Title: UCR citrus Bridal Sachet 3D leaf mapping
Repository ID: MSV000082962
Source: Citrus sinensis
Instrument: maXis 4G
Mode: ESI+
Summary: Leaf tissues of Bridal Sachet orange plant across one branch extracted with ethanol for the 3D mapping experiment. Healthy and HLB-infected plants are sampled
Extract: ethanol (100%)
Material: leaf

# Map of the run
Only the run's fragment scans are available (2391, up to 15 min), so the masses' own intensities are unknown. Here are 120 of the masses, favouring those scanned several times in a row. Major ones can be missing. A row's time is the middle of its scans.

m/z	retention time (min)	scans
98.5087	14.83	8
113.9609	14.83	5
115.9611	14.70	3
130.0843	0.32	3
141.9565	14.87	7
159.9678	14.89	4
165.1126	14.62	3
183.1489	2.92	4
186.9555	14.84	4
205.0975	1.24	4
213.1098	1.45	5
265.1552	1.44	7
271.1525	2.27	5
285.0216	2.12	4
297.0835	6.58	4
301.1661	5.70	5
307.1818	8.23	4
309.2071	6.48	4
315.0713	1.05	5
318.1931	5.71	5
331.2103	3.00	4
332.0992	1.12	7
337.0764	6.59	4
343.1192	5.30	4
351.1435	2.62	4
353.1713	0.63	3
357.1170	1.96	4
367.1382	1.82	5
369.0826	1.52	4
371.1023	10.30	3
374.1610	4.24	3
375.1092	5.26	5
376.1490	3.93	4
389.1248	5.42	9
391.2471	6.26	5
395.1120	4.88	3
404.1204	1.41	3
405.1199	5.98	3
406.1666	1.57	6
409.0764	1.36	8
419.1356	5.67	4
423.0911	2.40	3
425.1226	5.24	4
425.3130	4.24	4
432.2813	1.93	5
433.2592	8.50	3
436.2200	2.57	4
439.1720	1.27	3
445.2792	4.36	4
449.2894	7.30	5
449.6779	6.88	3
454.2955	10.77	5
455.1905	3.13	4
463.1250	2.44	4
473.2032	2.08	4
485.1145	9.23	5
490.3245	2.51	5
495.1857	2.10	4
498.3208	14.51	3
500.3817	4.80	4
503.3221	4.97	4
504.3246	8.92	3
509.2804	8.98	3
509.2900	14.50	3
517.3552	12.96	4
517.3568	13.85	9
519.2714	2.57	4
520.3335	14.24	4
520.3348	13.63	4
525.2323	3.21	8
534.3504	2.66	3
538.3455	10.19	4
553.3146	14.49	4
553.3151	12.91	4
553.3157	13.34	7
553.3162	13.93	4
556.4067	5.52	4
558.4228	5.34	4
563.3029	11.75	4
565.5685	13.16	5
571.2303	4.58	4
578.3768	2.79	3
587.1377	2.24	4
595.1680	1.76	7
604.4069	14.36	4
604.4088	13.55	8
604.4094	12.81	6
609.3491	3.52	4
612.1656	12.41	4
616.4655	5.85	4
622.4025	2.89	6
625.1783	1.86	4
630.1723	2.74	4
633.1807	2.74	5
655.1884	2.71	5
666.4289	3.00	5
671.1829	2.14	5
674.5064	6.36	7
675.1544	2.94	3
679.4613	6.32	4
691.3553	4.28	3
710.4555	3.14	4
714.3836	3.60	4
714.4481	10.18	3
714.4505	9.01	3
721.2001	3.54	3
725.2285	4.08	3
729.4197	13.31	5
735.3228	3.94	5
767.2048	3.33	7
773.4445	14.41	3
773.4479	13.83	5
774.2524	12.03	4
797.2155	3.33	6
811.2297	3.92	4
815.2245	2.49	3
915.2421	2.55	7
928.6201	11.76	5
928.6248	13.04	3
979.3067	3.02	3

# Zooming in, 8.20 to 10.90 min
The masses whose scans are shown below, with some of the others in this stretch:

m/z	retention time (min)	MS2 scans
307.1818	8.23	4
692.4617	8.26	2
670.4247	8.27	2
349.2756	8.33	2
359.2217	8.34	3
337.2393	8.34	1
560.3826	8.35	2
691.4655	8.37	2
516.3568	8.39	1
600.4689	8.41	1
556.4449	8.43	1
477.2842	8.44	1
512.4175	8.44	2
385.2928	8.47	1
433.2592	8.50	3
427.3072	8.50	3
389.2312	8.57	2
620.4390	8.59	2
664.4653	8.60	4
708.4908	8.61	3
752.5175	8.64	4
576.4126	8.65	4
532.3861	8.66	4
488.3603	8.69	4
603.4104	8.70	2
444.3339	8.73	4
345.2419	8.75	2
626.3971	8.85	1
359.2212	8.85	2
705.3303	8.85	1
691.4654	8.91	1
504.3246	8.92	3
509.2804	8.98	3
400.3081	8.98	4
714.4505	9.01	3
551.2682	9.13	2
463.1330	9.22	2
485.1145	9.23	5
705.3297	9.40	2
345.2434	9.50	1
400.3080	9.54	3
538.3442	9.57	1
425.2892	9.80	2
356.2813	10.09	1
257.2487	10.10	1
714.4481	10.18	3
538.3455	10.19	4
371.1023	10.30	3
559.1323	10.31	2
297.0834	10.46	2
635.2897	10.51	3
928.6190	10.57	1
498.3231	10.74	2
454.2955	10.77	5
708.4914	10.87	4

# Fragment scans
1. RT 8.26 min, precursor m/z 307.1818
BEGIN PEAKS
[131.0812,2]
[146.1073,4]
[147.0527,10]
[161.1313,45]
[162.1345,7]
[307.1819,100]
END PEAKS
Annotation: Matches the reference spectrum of Fenazaquin. Formula C20H22N2O, ion [M+H]+, structure CC(C)(C)c1ccc(CCOc2ncnc3ccccc23)cc1. Class: Organoheterocyclic compounds > Diazanaphthalenes.
Fragment ions:
- 161.1313 C12H17+ loss of C8H6N2O
- 307.1819 C20H23N2O+ precursor

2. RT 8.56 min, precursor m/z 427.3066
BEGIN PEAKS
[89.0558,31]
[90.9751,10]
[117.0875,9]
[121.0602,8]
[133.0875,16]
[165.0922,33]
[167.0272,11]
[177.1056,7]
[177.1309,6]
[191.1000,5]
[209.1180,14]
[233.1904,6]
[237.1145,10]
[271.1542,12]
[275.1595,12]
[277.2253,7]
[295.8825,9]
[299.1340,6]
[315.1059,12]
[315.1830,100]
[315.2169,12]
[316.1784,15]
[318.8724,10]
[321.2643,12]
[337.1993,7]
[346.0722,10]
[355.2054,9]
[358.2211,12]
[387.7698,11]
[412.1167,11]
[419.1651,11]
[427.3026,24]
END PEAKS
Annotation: Best ion formula, uncertain: C24H43O6+. Another ion of the same compound would help confirm this.

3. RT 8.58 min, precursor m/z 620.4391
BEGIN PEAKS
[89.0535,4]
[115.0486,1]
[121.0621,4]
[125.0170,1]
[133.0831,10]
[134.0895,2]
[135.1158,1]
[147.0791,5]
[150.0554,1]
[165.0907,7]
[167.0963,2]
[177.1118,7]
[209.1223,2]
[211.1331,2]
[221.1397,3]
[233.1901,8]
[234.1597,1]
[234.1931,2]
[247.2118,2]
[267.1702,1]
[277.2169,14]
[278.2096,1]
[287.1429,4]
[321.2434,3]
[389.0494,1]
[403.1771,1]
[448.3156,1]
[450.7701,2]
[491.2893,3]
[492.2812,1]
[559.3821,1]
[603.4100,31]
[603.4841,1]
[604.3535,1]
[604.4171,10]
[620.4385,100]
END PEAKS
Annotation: Tentatively Igepal CA, CC(C)(C)CC(C)(C)c1ccc(OCCOCCOCCOCCOCCOCCOCCOCCOCCO)cc1 (C32H58O10, [M+NH4]+). (p = 0.57). Class: Benzene and substituted derivatives.
Fragment ions:
- 147.0791 C10H11O+
- 165.0907 C10H13O2+
- 177.1118 C8H17O4+
- 211.1331 C12H19O3+
- 233.1901 C16H25O+
- 277.2169 C18H29O2+
- 278.2096 C17H28NO2+
- 287.1429 C21H19O+
- 492.2812 C23H42NO10+ loss of C9H20
- 603.4100 C32H59O10+ loss of NH3
- 620.4385 C32H62NO10+ precursor
Structure candidates for C32H58O10 [M+NH4]+, most likely first:
- Igepal CA, CC(C)(C)CC(C)(C)c1ccc(OCCOCCOCCOCCOCCOCCOCCOCCOCCO)cc1: 0.57
- CCCCCCCCc1ccc(OCCOCCOCCOCCOCCOCCOCCOCCOCCO)cc1: 0.13
- other: 0.30

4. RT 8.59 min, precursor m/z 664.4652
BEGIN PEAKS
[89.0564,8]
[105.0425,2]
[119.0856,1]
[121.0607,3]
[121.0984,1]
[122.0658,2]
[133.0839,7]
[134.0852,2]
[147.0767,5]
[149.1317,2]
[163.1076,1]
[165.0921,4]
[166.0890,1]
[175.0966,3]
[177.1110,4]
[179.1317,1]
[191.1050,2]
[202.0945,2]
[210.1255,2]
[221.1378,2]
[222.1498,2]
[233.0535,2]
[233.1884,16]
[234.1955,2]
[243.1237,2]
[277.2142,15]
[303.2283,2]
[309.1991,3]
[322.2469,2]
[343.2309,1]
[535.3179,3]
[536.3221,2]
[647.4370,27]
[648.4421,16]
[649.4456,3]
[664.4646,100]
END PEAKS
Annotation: Tentatively Oxtoxynol-10, CC(C)(C)CC(C)(C)c1ccc(OCCOCCOCCOCCOCCOCCOCCOCCOCCOCCO)cc1 (C34H62O11, [M+NH4]+). (p = 0.57). Class: Benzene and substituted derivatives.
Fragment ions:
- 119.0856 C9H11+
- 149.1317 C11H17+
- 175.0966 C8H15O4+
- 177.1110 C8H17O4+
- 191.1050 C12H15O2+
- 221.1378 C10H21O5+
- 233.1884 C16H25O+
- 277.2142 C18H29O2+
- 647.4370 C34H63O11+ loss of NH3
- 664.4646 C34H66NO11+ precursor
Structure candidates for C34H62O11 [M+NH4]+, most likely first:
- Oxtoxynol-10, CC(C)(C)CC(C)(C)c1ccc(OCCOCCOCCOCCOCCOCCOCCOCCOCCOCCO)cc1: 0.57
- CCCCCCCCc1ccc(OCCOCCOCCOCCOCCOCCOCCOCCOCCOCCO)cc1: 0.10
- CCCCCC(C)(C)c1ccc(OCCOCCOCCOCCOCCOCCOCCOCCOCCOCCO)cc1: 0.04
- other: 0.29

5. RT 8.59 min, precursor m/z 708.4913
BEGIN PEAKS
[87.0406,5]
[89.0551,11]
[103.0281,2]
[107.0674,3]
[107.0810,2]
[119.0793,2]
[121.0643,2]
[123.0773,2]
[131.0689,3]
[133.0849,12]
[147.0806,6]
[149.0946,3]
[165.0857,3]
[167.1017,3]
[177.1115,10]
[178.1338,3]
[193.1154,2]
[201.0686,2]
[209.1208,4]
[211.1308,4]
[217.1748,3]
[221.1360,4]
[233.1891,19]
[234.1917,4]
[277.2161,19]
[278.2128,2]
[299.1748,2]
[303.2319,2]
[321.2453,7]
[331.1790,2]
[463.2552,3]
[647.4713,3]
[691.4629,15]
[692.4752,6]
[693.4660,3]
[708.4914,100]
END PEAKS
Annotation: Composition C36H70NO12+; not identified further. (p = 0.98).
Fragment ions:
- 121.0643 C8H9O+
- 131.0689 C6H11O3+
- 133.0849 C6H13O3+
- 147.0806 C10H11O+
- 149.0946 C10H13O+
- 177.1115 C8H17O4+
- 178.1338 C12H18O+•
- 201.0686 C16H9+
- 211.1308 C12H19O3+
- 233.1891 C16H25O+
- 277.2161 C18H29O2+
- 303.2319 C20H31O2+
- 321.2453 C23H31N+•
- 647.4713 C35H67O10+ loss of CH3NO2
- 691.4629 C36H67O12+ loss of NH3
- 708.4914 C36H70NO12+ precursor

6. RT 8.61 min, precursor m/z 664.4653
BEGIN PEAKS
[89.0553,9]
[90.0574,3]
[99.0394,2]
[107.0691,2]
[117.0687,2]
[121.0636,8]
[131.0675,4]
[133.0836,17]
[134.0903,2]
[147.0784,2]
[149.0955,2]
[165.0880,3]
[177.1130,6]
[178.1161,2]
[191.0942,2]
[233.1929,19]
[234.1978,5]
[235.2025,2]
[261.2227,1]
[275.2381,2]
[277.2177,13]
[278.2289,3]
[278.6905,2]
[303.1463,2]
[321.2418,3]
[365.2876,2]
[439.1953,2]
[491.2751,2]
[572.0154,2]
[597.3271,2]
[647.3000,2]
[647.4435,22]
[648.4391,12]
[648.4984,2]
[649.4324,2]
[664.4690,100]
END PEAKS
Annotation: Fragments with one fitting formula: 117.0687 C9H9+, 107.0691 C4H11O3+. No formula scored well. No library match.

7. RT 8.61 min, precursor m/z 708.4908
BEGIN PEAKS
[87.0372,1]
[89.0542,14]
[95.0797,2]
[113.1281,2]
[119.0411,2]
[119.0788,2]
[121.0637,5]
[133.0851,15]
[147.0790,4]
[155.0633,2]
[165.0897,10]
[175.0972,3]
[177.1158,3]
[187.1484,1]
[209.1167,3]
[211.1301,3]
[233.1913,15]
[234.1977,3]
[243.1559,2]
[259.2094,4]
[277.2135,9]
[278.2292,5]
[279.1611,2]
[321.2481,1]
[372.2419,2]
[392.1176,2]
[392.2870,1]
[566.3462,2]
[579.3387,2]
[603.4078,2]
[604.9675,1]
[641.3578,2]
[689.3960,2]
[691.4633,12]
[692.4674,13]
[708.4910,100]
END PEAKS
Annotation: Ion C36H70NO12+, likely [M+NH4]+ of C36H66O12; structure open. This scan alone may not settle the call. (p = 0.89).
Fragment ions:
- 121.0637 C8H9O+
- 133.0851 C6H13O3+
- 147.0790 C10H11O+
- 165.0897 C10H13O2+
- 187.1484 C14H19+
- 209.1167 C12H17O3+
- 277.2135 C18H29O2+
- 279.1611 C19H21NO+•
- 372.2419 C27H32O+•
- 579.3387 C28H51O12+ loss of C8H19N
- 603.4078 C32H59O10+ loss of C4H11NO2
- 691.4633 C36H67O12+ loss of NH3
- 708.4910 C36H70NO12+ precursor
Structure candidates for C36H66O12 [M+NH4]+, most likely first:
- Octoxynol-11, CC(C)(C)CC(C)(C)c1ccc(OCCOCCOCCOCCOCCOCCOCCOCCOCCOCCOCCO)cc1: 0.20
- CCCCCCCCc1ccc(OCCOCCOCCOCCOCCOCCOCCOCCOCCOCCOCCO)cc1: 0.12
- other: 0.68

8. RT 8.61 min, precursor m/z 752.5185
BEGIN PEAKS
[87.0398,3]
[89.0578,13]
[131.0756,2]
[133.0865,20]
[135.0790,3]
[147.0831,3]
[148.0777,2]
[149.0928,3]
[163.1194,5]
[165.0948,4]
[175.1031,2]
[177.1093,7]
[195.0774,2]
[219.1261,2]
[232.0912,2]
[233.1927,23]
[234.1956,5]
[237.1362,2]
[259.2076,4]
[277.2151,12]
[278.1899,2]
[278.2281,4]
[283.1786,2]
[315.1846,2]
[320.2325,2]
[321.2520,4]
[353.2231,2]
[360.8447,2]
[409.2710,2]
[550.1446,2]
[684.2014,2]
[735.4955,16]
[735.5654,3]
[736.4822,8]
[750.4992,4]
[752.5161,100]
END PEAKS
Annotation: Best ion formula, uncertain: C38H74NO13+.

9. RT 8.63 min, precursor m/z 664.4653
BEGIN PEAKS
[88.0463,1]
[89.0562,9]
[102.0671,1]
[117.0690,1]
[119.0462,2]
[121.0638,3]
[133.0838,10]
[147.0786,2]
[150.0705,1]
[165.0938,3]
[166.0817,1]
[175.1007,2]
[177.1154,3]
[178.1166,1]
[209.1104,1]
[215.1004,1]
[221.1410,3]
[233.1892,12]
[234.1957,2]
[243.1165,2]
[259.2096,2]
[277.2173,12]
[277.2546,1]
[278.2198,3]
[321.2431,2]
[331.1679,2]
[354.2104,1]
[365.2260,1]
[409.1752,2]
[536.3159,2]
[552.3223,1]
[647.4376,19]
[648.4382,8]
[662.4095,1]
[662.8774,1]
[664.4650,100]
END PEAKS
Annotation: Tentatively Oxtoxynol-10, CC(C)(C)CC(C)(C)c1ccc(OCCOCCOCCOCCOCCOCCOCCOCCOCCOCCO)cc1 (C34H62O11, [M+NH4]+). (p = 0.57). Class: Benzene and substituted derivatives.
Fragment ions:
- 117.0690 C9H9+
- 121.0638 C8H9O+
- 221.1410 C13H19NO2+•
- 233.1892 C16H25O+
- 234.1957 C16H26O+•
- 243.1165 C19H15+
- 331.1679 C23H23O2+
- 354.2104 C15H32NO8+
- 365.2260 C28H29+
- 647.4376 C34H63O11+ loss of NH3
- 664.4650 C34H66NO11+ precursor
Structure candidates for C34H62O11 [M+NH4]+, most likely first:
- Oxtoxynol-10, CC(C)(C)CC(C)(C)c1ccc(OCCOCCOCCOCCOCCOCCOCCOCCOCCOCCO)cc1: 0.57
- CCCCCCCCc1ccc(OCCOCCOCCOCCOCCOCCOCCOCCOCCOCCO)cc1: 0.10
- CCCCCC(C)(C)c1ccc(OCCOCCOCCOCCOCCOCCOCCOCCOCCOCCO)cc1: 0.04
- other: 0.29

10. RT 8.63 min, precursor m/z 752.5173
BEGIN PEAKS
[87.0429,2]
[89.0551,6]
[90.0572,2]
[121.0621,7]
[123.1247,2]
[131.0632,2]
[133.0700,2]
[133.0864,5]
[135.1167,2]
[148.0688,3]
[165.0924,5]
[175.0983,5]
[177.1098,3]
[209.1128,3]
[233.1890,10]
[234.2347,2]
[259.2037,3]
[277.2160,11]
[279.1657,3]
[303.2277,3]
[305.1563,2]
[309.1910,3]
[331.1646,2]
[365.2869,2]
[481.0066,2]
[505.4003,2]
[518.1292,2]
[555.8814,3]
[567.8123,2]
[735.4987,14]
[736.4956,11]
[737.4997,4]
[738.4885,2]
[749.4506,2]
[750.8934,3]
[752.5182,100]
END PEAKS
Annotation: Best ion formula, uncertain: C38H74NO13+.

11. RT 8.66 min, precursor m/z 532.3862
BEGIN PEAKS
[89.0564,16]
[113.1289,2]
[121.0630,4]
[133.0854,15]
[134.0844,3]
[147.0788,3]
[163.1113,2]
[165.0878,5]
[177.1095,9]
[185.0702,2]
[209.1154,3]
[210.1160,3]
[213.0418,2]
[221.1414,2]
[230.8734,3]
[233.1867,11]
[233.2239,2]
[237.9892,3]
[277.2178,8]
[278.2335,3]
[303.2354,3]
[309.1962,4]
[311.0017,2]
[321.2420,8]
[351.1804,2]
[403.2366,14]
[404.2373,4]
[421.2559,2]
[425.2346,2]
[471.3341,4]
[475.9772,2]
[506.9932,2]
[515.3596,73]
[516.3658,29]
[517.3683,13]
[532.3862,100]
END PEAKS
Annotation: Composition C28H54NO8+; not identified further. This scan alone may not settle the call.

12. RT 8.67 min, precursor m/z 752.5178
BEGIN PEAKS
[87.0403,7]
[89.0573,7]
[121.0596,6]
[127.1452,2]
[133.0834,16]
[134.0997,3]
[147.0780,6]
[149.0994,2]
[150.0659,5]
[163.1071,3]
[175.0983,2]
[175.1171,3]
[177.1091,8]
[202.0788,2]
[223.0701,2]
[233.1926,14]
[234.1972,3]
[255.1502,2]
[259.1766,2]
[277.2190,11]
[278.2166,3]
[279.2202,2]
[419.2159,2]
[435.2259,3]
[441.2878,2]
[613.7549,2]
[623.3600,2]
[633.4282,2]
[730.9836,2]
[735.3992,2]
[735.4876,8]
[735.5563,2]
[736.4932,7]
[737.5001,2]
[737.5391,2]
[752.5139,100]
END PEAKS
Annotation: Composition C38H74NO13+; not identified further. This scan alone may not settle the call.

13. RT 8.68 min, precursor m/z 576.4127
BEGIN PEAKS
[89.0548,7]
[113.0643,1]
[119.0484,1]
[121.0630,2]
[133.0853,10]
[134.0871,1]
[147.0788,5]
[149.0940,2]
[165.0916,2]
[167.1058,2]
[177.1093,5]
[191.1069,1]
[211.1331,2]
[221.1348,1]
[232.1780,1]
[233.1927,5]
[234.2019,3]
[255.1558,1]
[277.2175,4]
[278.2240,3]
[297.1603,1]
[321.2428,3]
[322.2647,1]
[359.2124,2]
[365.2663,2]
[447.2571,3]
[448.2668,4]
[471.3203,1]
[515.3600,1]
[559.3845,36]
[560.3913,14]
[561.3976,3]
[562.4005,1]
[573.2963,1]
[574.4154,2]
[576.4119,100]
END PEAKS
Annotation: Likely Anapoe-X-114, CC(C)(C)CC(C)(C)c1ccc(OCCOCCOCCOCCOCCOCCOCCOCCO)cc1 (C30H54O9, [M+NH4]+). (p = 0.73). Class: Benzene and substituted derivatives.
Fragment ions:
- 133.0853 C6H13O3+
- 147.0788 C10H11O+
- 167.1058 C10H15O2+
- 211.1331 C12H19O3+
- 447.2571 C22H39O9+ loss of C8H19N
- 559.3845 C30H55O9+ loss of NH3
- 576.4119 C30H58NO9+ precursor
Structure candidates for C30H54O9 [M+NH4]+, most likely first:
- Anapoe-X-114, CC(C)(C)CC(C)(C)c1ccc(OCCOCCOCCOCCOCCOCCOCCOCCO)cc1: 0.73
- CCCCCCCCc1ccc(OCCOCCOCCOCCOCCOCCOCCOCCO)cc1: 0.04
- other: 0.23

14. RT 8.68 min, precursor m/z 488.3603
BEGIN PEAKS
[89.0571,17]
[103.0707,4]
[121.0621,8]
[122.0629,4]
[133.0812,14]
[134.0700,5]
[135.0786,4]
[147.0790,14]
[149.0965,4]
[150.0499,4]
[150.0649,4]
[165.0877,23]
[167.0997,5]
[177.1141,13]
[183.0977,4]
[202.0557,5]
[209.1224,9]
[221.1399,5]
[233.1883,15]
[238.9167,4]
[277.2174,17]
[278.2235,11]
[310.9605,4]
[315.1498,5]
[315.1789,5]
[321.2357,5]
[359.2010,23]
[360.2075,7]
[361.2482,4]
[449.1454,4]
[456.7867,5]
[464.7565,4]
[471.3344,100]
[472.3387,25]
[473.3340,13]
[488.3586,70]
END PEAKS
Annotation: Composition C26H50NO7+; not identified further. This scan alone may not settle the call.

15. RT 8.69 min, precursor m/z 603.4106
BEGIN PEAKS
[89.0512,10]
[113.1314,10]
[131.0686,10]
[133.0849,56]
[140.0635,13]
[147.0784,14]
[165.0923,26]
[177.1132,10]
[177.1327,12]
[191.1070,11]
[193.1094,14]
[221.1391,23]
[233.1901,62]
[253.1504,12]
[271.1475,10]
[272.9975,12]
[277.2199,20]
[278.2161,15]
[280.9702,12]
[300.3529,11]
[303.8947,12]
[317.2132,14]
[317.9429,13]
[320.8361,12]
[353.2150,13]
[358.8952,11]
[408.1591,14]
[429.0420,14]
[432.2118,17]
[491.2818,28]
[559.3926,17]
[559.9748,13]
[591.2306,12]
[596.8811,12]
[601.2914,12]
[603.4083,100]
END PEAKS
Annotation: Best ion formula, uncertain: C32H59O10+. This scan alone may not settle the call.

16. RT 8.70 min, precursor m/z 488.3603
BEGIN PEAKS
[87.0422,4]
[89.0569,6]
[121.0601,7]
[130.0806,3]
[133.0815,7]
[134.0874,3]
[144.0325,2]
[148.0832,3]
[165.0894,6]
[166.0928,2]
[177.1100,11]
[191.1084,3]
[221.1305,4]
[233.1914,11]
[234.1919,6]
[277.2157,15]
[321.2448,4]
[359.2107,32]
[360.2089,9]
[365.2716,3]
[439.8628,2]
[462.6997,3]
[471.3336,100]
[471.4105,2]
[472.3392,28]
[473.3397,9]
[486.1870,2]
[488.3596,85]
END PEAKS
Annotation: Composition C26H50NO7+; not identified further. This scan alone may not settle the call.

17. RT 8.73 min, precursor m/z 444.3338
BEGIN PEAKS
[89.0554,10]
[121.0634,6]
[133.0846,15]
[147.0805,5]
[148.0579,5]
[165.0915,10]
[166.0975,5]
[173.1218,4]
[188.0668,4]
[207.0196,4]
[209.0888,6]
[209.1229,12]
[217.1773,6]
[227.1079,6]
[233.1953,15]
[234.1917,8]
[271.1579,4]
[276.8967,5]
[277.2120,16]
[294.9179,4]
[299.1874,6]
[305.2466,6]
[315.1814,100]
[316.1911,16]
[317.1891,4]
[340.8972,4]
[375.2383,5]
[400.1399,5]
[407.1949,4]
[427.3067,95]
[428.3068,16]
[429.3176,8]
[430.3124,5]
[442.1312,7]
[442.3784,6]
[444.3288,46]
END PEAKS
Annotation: Best ion formula, uncertain: C24H46NO6+. This scan alone may not settle the call.

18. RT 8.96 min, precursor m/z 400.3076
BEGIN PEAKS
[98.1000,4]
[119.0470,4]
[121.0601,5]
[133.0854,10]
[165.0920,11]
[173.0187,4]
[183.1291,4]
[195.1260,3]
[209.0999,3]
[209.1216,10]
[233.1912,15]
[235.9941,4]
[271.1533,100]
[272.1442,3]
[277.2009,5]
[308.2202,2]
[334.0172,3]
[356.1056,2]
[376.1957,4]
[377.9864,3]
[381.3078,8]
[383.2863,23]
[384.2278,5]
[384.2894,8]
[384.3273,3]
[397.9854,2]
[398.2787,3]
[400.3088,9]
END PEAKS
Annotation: Composition C22H42NO5+; not identified further. (p = 0.98).
Fragment ions:
- 271.1533 C14H23O5+ loss of C8H19N
- 277.2009 C14H29O5+ loss of C8H13N
- 400.3088 C22H42NO5+ precursor

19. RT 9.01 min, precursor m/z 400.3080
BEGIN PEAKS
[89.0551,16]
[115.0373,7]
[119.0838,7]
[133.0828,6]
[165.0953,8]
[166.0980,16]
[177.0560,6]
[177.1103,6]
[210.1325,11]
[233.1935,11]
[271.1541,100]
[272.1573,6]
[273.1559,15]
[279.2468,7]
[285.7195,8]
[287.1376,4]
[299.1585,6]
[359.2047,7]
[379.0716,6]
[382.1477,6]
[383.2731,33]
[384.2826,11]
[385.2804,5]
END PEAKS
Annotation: Composition C22H42NO5+; not identified further. (p = 0.94).
Fragment ions:
- 166.0980 C10H14O2+•
- 210.1325 C8H20NO5+ loss of C14H22
- 271.1541 C14H23O5+ loss of C8H19N

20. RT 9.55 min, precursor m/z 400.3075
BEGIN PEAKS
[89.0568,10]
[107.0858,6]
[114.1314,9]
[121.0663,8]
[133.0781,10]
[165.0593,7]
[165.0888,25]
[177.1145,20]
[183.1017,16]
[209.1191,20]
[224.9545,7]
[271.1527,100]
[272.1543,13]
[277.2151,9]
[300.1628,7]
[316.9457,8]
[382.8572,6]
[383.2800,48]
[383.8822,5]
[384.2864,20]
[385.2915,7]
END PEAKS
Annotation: Composition C22H42NO5+; not identified further. (p = 1.00).
Fragment ions:
- 107.0858 C8H11+
- 183.1017 C10H15O3+
- 271.1527 C14H23O5+ loss of C8H19N
- 383.2800 C22H39O5+ loss of NH3

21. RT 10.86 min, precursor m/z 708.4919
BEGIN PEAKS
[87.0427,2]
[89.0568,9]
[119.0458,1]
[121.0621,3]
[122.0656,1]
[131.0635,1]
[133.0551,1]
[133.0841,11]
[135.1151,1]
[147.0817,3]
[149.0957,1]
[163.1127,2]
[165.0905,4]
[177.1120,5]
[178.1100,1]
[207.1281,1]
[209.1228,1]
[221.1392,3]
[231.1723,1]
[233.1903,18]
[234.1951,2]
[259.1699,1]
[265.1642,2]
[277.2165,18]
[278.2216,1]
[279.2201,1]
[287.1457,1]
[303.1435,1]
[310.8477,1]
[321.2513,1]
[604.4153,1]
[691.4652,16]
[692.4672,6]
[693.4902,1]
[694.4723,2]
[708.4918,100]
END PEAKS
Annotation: Ion C36H70NO12+, likely [M+NH4]+ of C36H66O12; structure open. (p = 0.95).
Fragment ions:
- 87.0427 C4H7O2+
- 149.0957 C10H13O+
- 165.0905 C10H13O2+
- 177.1120 C8H17O4+
- 221.1392 C13H19NO2+•
- 231.1723 C16H23O+
- 233.1903 C16H25O+
- 259.1699 C17H23O2+
- 265.1642 C12H25O6+
- 277.2165 C18H29O2+
- 303.1435 C14H23O7+
- 694.4723 C35H68NO12+ loss of CH2
- 708.4918 C36H70NO12+ precursor
Structure candidates for C36H66O12 [M+NH4]+, most likely first:
- Octoxynol-11, CC(C)(C)CC(C)(C)c1ccc(OCCOCCOCCOCCOCCOCCOCCOCCOCCOCCOCCO)cc1: 0.51
- CCCCCCCCc1ccc(OCCOCCOCCOCCOCCOCCOCCOCCOCCOCCOCCO)cc1: 0.11
- other: 0.38

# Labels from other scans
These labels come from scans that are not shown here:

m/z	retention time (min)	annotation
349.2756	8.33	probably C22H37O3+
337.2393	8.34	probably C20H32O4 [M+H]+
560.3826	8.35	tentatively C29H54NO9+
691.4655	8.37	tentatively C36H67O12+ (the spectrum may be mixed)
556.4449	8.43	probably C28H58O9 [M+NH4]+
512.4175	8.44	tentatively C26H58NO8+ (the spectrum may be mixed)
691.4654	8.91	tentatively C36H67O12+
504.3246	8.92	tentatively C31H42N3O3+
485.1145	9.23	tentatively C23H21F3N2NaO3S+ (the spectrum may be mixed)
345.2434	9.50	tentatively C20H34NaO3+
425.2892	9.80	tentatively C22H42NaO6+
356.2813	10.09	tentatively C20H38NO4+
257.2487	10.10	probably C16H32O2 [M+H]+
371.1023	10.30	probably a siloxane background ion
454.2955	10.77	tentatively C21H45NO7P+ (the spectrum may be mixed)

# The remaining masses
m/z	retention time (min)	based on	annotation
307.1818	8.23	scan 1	putatively Fenazaquin, C20H22N2O [M+H]+
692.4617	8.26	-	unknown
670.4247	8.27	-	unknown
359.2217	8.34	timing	probably [M+Na]+ of the molecule that gives 337.2393 (C20H32O4)
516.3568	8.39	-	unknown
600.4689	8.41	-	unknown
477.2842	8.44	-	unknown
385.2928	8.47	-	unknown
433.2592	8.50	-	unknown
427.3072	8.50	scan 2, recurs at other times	tentatively C24H43O6+ (perhaps background, or a peak's tail)
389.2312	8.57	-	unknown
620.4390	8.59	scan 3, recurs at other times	tentatively Igepal CA, C32H58O10 [M+NH4]+, usually a lab contaminant (perhaps background, or a peak's tail)
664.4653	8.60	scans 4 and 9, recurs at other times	tentatively Oxtoxynol-10, C34H62O11 [M+NH4]+, usually a lab contaminant (perhaps background, or a peak's tail)
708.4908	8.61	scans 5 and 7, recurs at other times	probably C36H66O12 [M+NH4]+ (perhaps background, or a peak's tail)
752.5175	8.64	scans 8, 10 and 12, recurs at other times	tentatively C38H74NO13+ (perhaps background, or a peak's tail)
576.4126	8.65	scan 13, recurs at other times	likely Anapoe-X-114, C30H54O9 [M+NH4]+, usually a lab contaminant (perhaps background, or a peak's tail)
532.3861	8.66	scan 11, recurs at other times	probably C28H54NO8+ (perhaps background, or a peak's tail)
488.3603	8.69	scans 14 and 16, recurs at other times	probably C26H50NO7+ (perhaps background, or a peak's tail)
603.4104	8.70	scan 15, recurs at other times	tentatively C32H59O10+ (perhaps background, or a peak's tail)
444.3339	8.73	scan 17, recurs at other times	tentatively C24H46NO6+ (perhaps background, or a peak's tail)
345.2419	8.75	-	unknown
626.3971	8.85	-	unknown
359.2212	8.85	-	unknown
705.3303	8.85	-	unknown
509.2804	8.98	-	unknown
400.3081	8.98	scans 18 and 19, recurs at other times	C22H42NO5+ (perhaps background, or a peak's tail)
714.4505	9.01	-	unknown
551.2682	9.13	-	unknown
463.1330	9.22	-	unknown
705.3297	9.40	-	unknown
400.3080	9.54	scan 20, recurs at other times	C22H42NO5+ (perhaps background, or a peak's tail)
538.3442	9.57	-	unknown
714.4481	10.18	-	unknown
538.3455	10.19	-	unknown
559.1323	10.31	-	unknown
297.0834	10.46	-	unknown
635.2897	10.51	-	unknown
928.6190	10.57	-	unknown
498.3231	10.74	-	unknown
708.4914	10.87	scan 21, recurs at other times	probably C36H66O12 [M+NH4]+ (perhaps background, or a peak's tail)

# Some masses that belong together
- At 8.34 min, 2 masses probably come from one molecule, C20H32O4: 337.2393 [M+H]+ and 359.2217 [M+Na]+.